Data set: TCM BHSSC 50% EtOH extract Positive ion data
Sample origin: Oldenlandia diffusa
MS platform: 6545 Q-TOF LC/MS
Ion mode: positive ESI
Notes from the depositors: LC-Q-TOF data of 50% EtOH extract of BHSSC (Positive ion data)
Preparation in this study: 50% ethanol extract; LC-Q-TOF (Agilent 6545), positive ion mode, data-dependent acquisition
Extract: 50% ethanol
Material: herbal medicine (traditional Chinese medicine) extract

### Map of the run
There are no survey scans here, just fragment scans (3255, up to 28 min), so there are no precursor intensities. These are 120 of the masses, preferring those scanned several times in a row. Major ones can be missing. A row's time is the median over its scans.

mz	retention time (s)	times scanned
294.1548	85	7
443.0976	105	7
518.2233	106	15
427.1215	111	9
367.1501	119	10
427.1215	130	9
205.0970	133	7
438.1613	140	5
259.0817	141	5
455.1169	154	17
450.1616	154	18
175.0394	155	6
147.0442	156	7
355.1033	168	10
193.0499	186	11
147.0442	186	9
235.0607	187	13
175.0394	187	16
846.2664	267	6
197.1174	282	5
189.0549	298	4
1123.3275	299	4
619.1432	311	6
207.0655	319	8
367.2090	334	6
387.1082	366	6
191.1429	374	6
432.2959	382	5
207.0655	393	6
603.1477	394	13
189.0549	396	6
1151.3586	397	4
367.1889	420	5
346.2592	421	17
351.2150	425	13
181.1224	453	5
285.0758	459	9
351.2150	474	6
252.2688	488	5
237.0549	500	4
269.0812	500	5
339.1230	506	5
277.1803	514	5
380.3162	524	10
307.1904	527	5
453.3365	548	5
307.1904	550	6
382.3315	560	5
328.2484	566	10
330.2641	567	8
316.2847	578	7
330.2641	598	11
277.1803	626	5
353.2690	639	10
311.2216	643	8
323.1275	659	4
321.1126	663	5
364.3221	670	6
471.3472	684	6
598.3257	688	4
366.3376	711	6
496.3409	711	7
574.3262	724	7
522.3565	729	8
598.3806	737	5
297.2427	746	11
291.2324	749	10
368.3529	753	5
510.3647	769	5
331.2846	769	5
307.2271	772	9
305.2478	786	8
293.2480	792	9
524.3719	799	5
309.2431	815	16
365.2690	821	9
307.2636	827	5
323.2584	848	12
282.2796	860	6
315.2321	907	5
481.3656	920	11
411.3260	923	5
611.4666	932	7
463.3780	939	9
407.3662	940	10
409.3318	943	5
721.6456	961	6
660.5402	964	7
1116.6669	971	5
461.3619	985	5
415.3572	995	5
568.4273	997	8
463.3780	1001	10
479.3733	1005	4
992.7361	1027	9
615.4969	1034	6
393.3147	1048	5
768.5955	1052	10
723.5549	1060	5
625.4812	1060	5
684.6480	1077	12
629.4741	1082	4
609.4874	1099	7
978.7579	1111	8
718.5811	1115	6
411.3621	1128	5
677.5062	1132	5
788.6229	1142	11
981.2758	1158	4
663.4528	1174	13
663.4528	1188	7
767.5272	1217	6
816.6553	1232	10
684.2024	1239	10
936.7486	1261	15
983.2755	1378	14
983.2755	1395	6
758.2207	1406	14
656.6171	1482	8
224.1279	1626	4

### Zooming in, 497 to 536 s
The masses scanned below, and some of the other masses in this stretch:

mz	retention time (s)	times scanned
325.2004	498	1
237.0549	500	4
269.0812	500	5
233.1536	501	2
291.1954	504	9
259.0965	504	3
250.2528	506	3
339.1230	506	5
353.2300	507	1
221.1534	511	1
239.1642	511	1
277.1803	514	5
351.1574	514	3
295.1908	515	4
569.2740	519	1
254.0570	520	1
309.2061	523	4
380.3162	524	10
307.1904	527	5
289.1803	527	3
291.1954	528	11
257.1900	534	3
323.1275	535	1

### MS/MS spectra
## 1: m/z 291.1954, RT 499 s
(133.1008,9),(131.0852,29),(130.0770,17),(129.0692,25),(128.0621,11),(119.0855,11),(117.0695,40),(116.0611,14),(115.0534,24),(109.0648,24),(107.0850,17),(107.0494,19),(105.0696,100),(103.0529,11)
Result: Ion formula C18H27O3+; adduct and structure open.
Peaks: 131.0852 C10H11+ | 130.0770 C10H10+• | 129.0692 C10H9+ | 128.0621 C10H8+• | 119.0855 C9H11+ | 117.0695 C9H9+ | 116.0611 C9H8+• | 115.0534 C9H7+ | 109.0648 C7H9O+ | 107.0850 C8H11+ | 107.0494 C7H7O+ | 105.0696 C8H9+ | 103.0529 C8H7+
Ranked candidates for C18H26O3 [M+H]+: CCC=CC=C1C(=O)C=CC1CCCCCCCC(=O)O (0.14) | something else (0.86)

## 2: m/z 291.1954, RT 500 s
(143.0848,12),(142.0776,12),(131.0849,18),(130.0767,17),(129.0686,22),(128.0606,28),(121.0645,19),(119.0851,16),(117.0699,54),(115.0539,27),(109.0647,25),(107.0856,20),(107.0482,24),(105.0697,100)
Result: Ion formula C18H27O3+; adduct and structure open.
Peaks: 143.0848 C11H11+ | 142.0776 C11H10+• | 131.0849 C10H11+ | 130.0767 C10H10+• | 129.0686 C10H9+ | 128.0606 C10H8+• | 121.0645 C8H9O+ | 119.0851 C9H11+ | 117.0699 C9H9+ | 115.0539 C9H7+ | 109.0647 C7H9O+ | 107.0856 C8H11+ | 107.0482 C7H7O+ | 105.0697 C8H9+
Ranked candidates for C18H26O3 [M+H]+: CCC=CC=C1C(=O)C=CC1CCCCCCCC(=O)O (0.14) | something else (0.86)

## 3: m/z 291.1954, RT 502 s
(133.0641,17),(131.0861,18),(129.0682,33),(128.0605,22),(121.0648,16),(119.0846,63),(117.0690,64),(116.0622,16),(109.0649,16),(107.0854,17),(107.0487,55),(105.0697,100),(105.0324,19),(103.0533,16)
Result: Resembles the [M+H]+ spectrum of 19 norandrosterone (CC12CCC3C4CCC(O)CC4CCC3C1CCC2=O, m/z 277.2162); the precursor differs by +O -H2. 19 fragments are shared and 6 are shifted. Ion C18H27O3+, neutral C18H26O3. Treat the relationship as a lead only.
Peaks: 133.0641 C9H9O+ | 121.0648 C8H9O+ | 119.0846 C9H11+ | 117.0690 C9H9+ | 116.0622 C9H8+• | 109.0649 C7H9O+ | 107.0854 C8H11+ | 107.0487 C7H7O+ | 105.0697 C8H9+ | 105.0324 C7H5O+ | 103.0533 C8H7+

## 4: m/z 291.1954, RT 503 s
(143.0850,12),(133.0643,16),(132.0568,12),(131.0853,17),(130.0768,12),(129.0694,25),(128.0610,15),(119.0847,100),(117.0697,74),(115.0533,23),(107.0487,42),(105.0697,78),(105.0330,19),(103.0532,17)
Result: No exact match. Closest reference: 19 norandrosterone, CC12CCC3C4CCC(O)CC4CCC3C1CCC2=O ([M+H]+ 277.2162), shifted by +13.9793 (+O -H2). (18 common, 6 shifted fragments) Likely C18H26O3, observed as [M+H]+. The formula is firmer than the structure.
Peaks: 143.0850 C11H11+ | 133.0643 C9H9O+ | 132.0568 C9H8O+• | 131.0853 C10H11+ | 130.0768 C10H10+• | 129.0694 C10H9+ | 128.0610 C10H8+• | 119.0847 C9H11+ | 117.0697 C9H9+ | 115.0533 C9H7+ | 107.0487 C7H7O+ | 105.0697 C8H9+ | 105.0330 C7H5O+ | 103.0532 C8H7+

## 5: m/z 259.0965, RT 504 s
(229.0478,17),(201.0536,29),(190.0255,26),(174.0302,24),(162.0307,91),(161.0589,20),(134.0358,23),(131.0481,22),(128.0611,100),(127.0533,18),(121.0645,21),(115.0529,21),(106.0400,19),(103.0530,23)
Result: Ion formula C15H15O4+; adduct and structure open. Class: Coumarins and derivatives.
Peaks: 229.0478 C13H9O4+ (loss of C2H6) | 201.0536 C12H9O3+ (loss of C3H6O) | 190.0255 C10H6O4+• | 174.0302 C10H6O3+• | 162.0307 C9H6O3+• | 161.0589 C10H9O2+ (loss of C5H6O2) | 134.0358 C8H6O2+• | 131.0481 C9H7O+ | 128.0611 C10H8+• | 127.0533 C10H7+ | 121.0645 C8H9O+ | 115.0529 C9H7+ | 106.0400 C7H6O+• | 103.0530 C8H7+

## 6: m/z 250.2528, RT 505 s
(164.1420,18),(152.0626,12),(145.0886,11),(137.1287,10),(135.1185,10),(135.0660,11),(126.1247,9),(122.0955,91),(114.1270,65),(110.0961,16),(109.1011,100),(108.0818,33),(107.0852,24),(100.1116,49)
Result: Ion formula C17H32N+; adduct and structure open.
Peaks: 164.1420 C11H18N+ (loss of C6H14) | 122.0955 C8H12N+ | 114.1270 C7H16N+ | 110.0961 C7H12N+ | 109.1011 C8H13+ | 107.0852 C8H11+ | 100.1116 C6H14N+

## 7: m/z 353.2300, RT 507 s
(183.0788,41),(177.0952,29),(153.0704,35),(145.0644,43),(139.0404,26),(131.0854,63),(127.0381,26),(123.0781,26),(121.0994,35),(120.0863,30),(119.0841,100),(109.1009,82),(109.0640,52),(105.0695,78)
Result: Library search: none. Formula: undetermined. By mass alone: 131.0854 C10H11+, 109.1009 C8H13+, 105.0695 C8H9+.

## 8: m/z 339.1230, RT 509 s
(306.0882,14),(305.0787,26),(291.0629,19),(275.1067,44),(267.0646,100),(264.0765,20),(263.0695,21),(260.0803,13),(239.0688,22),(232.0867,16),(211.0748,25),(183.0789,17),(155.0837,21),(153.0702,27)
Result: Ion formula C20H19O5+; adduct and structure open.
Peaks: 306.0882 C19H14O4+• | 305.0787 C19H13O4+ | 291.0629 C18H11O4+ | 275.1067 C19H15O2+ (loss of CH2O2 + H2O) | 267.0646 C16H11O4+ (loss of C4H8O) | 264.0765 C17H12O3+• | 263.0695 C17H11O3+ (loss of C3H8O2) | 239.0688 C15H11O3+ | 232.0867 C17H12O+• | 211.0748 C14H11O2+ | 183.0789 C13H11O+ | 153.0702 C12H9+

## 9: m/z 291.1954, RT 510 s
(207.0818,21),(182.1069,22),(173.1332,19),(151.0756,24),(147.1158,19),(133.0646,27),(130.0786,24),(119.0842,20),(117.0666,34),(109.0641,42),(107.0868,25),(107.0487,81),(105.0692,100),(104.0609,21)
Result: Ion formula C18H27O3+; adduct and structure open.
Peaks: 151.0756 C9H11O2+ | 147.1158 C11H15+ | 133.0646 C9H9O+ | 119.0842 C9H11+ | 109.0641 C7H9O+ | 107.0487 C7H7O+ | 105.0692 C8H9+ | 104.0609 C8H8+•

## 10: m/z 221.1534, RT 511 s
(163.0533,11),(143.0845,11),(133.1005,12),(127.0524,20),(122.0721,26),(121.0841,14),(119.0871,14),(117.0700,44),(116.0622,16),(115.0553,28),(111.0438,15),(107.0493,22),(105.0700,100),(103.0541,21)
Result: Ion formula C14H21O2+; adduct and structure open.
Peaks: 143.0845 C11H11+ | 122.0721 C8H10O+• | 117.0700 C9H9+ | 116.0622 C9H8+• | 111.0438 C6H7O2+ | 107.0493 C7H7O+ | 105.0700 C8H9+ | 103.0541 C8H7+
Ranked candidates for C14H20O2 [M+H]+: 2-Phenylethyl hexanoate, CCCCCC(=O)OCCc1ccccc1 (0.10) | something else (0.90)

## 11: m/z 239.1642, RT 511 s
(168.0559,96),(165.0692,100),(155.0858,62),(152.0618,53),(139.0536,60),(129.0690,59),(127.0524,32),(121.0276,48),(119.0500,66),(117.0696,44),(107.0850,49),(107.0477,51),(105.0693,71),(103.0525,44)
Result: Best ion formula, uncertain: C14H23O3+.

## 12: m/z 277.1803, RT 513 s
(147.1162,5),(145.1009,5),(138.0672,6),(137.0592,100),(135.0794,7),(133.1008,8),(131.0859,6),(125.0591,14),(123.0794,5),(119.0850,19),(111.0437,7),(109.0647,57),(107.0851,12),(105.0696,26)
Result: Ion C17H25O3+, likely [M+H]+ of C17H24O3; structure open.
Peaks: 147.1162 C11H15+ | 145.1009 C11H13+ | 137.0592 C8H9O2+ | 135.0794 C9H11O+ | 131.0859 C10H11+ | 125.0591 C7H9O2+ | 123.0794 C8H11O+ | 119.0850 C9H11+ | 111.0437 C6H7O2+ | 109.0647 C7H9O+ | 107.0851 C8H11+ | 105.0696 C8H9+

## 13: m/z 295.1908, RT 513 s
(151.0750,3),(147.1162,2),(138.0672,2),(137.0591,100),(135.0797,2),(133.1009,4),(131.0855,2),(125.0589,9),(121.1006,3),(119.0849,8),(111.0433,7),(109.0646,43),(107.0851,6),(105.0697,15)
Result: Ion formula C17H27O4+; adduct and structure open. This ion alone may not settle the call.
Peaks: 137.0591 C8H9O2+ | 125.0589 C7H9O2+ | 119.0849 C9H11+ | 111.0433 C6H7O2+ | 109.0646 C7H9O+ | 107.0851 C8H11+ | 105.0697 C8H9+

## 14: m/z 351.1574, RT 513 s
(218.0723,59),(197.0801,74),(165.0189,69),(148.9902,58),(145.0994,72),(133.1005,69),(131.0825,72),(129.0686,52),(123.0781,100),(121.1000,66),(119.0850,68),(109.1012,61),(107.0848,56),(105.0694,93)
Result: Best ion formula, uncertain: C20H24NaO4+.
Peaks: 197.0801 C10H13O4+ | 129.0686 C10H9+ | 123.0781 C6H12NaO+ | 119.0850 C9H11+ | 109.1012 C8H13+ | 107.0848 C8H11+ | 105.0694 C8H9+

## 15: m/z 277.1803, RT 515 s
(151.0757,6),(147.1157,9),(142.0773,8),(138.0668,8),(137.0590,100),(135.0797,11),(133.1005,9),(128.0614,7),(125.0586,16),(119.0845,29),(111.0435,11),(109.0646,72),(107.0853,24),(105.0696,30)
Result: Ion formula C17H25O3+; adduct and structure open.
Peaks: 151.0757 C9H11O2+ | 147.1157 C11H15+ | 137.0590 C8H9O2+ | 135.0797 C9H11O+ | 125.0586 C7H9O2+ | 119.0845 C9H11+ | 111.0435 C6H7O2+ | 109.0646 C7H9O+ | 107.0853 C8H11+ | 105.0696 C8H9+

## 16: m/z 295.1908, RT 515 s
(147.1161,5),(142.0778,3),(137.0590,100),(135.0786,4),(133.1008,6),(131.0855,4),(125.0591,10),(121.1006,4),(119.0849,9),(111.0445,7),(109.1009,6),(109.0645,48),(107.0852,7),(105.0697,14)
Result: Ion C17H27O4+, likely [M+H]+ of C17H26O4; structure open.
Peaks: 147.1161 C11H15+ | 137.0590 C8H9O2+ | 125.0591 C7H9O2+ | 119.0849 C9H11+ | 111.0445 C6H7O2+ | 109.1009 C8H13+ | 109.0645 C7H9O+ | 107.0852 C8H11+ | 105.0697 C8H9+

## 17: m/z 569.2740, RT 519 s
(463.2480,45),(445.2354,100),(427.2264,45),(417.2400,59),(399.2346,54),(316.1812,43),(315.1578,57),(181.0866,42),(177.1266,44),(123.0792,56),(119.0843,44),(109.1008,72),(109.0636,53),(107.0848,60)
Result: Best ion formula, uncertain: C32H41O9+.
Peaks: 463.2480 C29H35O5+ | 445.2354 C29H33O4+ | 427.2264 C29H31O3+ | 417.2400 C28H33O3+ | 399.2346 C21H35O7+ | 316.1812 C23H24O+• | 315.1578 C19H23O4+ | 177.1266 C12H17O+ | 123.0792 C8H11O+ | 119.0843 C9H11+ | 109.1008 C8H13+ | 109.0636 C7H9O+ | 107.0848 C8H11+

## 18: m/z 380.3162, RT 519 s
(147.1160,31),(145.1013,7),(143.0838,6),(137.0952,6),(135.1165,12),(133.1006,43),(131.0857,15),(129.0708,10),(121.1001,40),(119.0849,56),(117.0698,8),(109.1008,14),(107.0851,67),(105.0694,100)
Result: Ion formula C23H42NO3+; adduct and structure open.
Peaks: 147.1160 C11H15+ | 145.1013 C11H13+ | 137.0952 C9H13O+ | 135.1165 C10H15+ | 131.0857 C10H11+ | 119.0849 C9H11+ | 117.0698 C9H9+ | 109.1008 C8H13+ | 107.0851 C8H11+ | 105.0694 C8H9+

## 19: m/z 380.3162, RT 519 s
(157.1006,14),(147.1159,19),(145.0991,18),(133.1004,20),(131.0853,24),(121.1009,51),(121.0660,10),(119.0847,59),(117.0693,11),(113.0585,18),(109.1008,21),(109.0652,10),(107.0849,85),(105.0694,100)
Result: Ion formula C23H42NO3+; adduct and structure open.
Peaks: 157.1006 C12H13+ | 147.1159 C11H15+ | 131.0853 C10H11+ | 119.0847 C9H11+ | 117.0693 C9H9+ | 113.0585 C6H9O2+ | 109.1008 C8H13+ | 109.0652 C7H9O+ | 107.0849 C8H11+ | 105.0694 C8H9+

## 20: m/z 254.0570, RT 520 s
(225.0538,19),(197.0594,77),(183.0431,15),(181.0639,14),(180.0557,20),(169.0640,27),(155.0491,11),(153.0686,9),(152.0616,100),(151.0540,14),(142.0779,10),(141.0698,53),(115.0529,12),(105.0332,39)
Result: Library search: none. Ranked ion formulas (unconfirmed): C11H13NO4P+ 0.18; C12H13ClNO3+ 0.14. Losses from the precursor: C2H2O3 to 180.0557. By mass alone: 141.0698 C11H9+, 115.0529 C9H7+.

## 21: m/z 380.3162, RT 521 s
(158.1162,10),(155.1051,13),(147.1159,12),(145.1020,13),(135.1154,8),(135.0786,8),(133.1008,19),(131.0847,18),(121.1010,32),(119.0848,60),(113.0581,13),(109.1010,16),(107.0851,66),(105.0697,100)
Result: Ion formula C23H42NO3+; adduct and structure open.
Peaks: 158.1162 C8H16NO2+ | 147.1159 C11H15+ | 135.1154 C10H15+ | 131.0847 C10H11+ | 119.0848 C9H11+ | 109.1010 C8H13+ | 107.0851 C8H11+ | 105.0697 C8H9+

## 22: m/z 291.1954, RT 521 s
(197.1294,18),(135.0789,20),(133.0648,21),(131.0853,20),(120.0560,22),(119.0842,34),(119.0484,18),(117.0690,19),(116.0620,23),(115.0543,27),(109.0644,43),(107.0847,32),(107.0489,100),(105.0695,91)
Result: Ion formula C18H27O3+; adduct and structure open.
Peaks: 133.0648 C9H9O+ | 131.0853 C10H11+ | 120.0560 C8H8O+• | 119.0842 C9H11+ | 119.0484 C8H7O+ | 117.0690 C9H9+ | 116.0620 C9H8+• | 115.0543 C9H7+ | 109.0644 C7H9O+ | 107.0847 C8H11+ | 107.0489 C7H7O+ | 105.0695 C8H9+
Ranked candidates for C18H26O3 [M+H]+: CCC=CC=C1C(=O)C=CC1CCCCCCCC(=O)O (0.13) | something else (0.87)

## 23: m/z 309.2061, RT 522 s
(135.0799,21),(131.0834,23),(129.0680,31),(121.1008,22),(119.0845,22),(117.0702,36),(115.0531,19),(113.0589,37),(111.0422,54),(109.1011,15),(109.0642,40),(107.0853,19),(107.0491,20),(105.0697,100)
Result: Ion formula C18H29O4+; adduct and structure open.
Peaks: 135.0799 C9H11O+ | 119.0845 C9H11+ | 117.0702 C9H9+ | 115.0531 C9H7+ | 113.0589 C6H9O2+ | 109.1011 C8H13+ | 109.0642 C7H9O+ | 107.0853 C8H11+ | 107.0491 C7H7O+ | 105.0697 C8H9+

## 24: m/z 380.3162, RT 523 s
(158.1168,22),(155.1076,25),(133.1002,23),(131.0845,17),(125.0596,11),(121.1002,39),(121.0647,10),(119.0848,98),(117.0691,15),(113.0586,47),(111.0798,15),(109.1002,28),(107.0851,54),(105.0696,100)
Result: Ion formula C23H42NO3+; adduct and structure open.
Peaks: 158.1168 C8H16NO2+ | 131.0845 C10H11+ | 125.0596 C7H9O2+ | 121.0647 C8H9O+ | 119.0848 C9H11+ | 117.0691 C9H9+ | 113.0586 C6H9O2+ | 111.0798 C7H11O+ | 109.1002 C8H13+ | 107.0851 C8H11+ | 105.0696 C8H9+

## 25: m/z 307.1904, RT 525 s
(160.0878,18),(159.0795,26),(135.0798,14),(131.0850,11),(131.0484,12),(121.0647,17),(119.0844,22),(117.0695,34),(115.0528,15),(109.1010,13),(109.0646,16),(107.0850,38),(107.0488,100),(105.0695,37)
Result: Ion C18H27O4+, likely [M+H]+ of C18H26O4; structure open.
Peaks: 160.0878 C11H12O+• | 159.0795 C11H11O+ | 135.0798 C9H11O+ | 131.0850 C10H11+ | 131.0484 C9H7O+ | 121.0647 C8H9O+ | 119.0844 C9H11+ | 117.0695 C9H9+ | 109.1010 C8H13+ | 109.0646 C7H9O+ | 107.0850 C8H11+ | 107.0488 C7H7O+ | 105.0695 C8H9+

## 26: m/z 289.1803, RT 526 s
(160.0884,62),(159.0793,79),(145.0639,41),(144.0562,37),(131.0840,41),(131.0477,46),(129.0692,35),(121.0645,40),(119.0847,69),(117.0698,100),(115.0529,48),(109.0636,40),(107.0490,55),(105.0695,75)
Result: Elutes with scan 25, and the two masses fit one molecule, C18H26O4, as [M+H]+ there and [M+H-H2O]+ here. So this ion is probably C18H25O3+.
Peaks: 160.0884 C11H12O+• | 159.0793 C11H11O+ | 145.0639 C10H9O+ | 144.0562 C10H8O+• | 131.0477 C9H7O+ | 129.0692 C10H9+ | 121.0645 C8H9O+ | 119.0847 C9H11+ | 117.0698 C9H9+ | 115.0529 C9H7+ | 109.0636 C7H9O+ | 107.0490 C7H7O+ | 105.0695 C8H9+

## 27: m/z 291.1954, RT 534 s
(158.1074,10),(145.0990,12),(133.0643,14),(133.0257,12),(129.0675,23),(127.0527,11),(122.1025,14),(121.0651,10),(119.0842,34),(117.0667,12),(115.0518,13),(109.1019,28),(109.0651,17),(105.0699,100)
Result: Ion C18H27O3+, likely [M+H]+ of C18H26O3; structure open. A better scan would help confirm this.
Peaks: 133.0643 C9H9O+ | 121.0651 C8H9O+ | 119.0842 C9H11+ | 109.0651 C7H9O+ | 105.0699 C8H9+

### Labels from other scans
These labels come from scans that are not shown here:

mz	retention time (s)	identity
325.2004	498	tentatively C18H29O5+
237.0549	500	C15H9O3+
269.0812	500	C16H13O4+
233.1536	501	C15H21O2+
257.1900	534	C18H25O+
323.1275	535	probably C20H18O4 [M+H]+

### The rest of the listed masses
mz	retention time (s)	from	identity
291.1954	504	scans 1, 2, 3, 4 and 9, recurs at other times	probably C18H26O3 [M+H]+ (perhaps background, or a peak's tail)
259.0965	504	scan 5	C15H15O4+
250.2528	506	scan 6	C17H32N+
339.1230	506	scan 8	C20H19O5+
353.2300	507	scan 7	no label
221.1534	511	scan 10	C14H21O2+
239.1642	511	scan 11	tentatively C14H23O3+
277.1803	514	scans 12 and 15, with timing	probably [M+H-H2O]+ of the molecule that gives 295.1908 (C17H26O4)
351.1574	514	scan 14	tentatively C20H24NaO4+
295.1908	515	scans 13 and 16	probably C17H26O4 [M+H]+
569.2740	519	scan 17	tentatively C32H41O9+
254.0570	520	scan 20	no label
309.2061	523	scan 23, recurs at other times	C18H29O4+ (perhaps background, or a peak's tail)
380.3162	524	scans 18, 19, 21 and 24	C23H42NO3+
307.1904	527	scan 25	probably C18H26O4 [M+H]+
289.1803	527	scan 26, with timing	probably [M+H-H2O]+ of the molecule that gives 307.1904 (C18H26O4)
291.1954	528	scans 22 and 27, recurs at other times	probably C18H26O3 [M+H]+ (perhaps background, or a peak's tail)

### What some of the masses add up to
- At 515 s, 2 masses probably come from one molecule, C17H26O4: 295.1908 [M+H]+ and 277.1803 [M+H-H2O]+.
- At 527 s, 2 masses probably come from one molecule, C18H26O4: 307.1904 [M+H]+ and 289.1803 [M+H-H2O]+.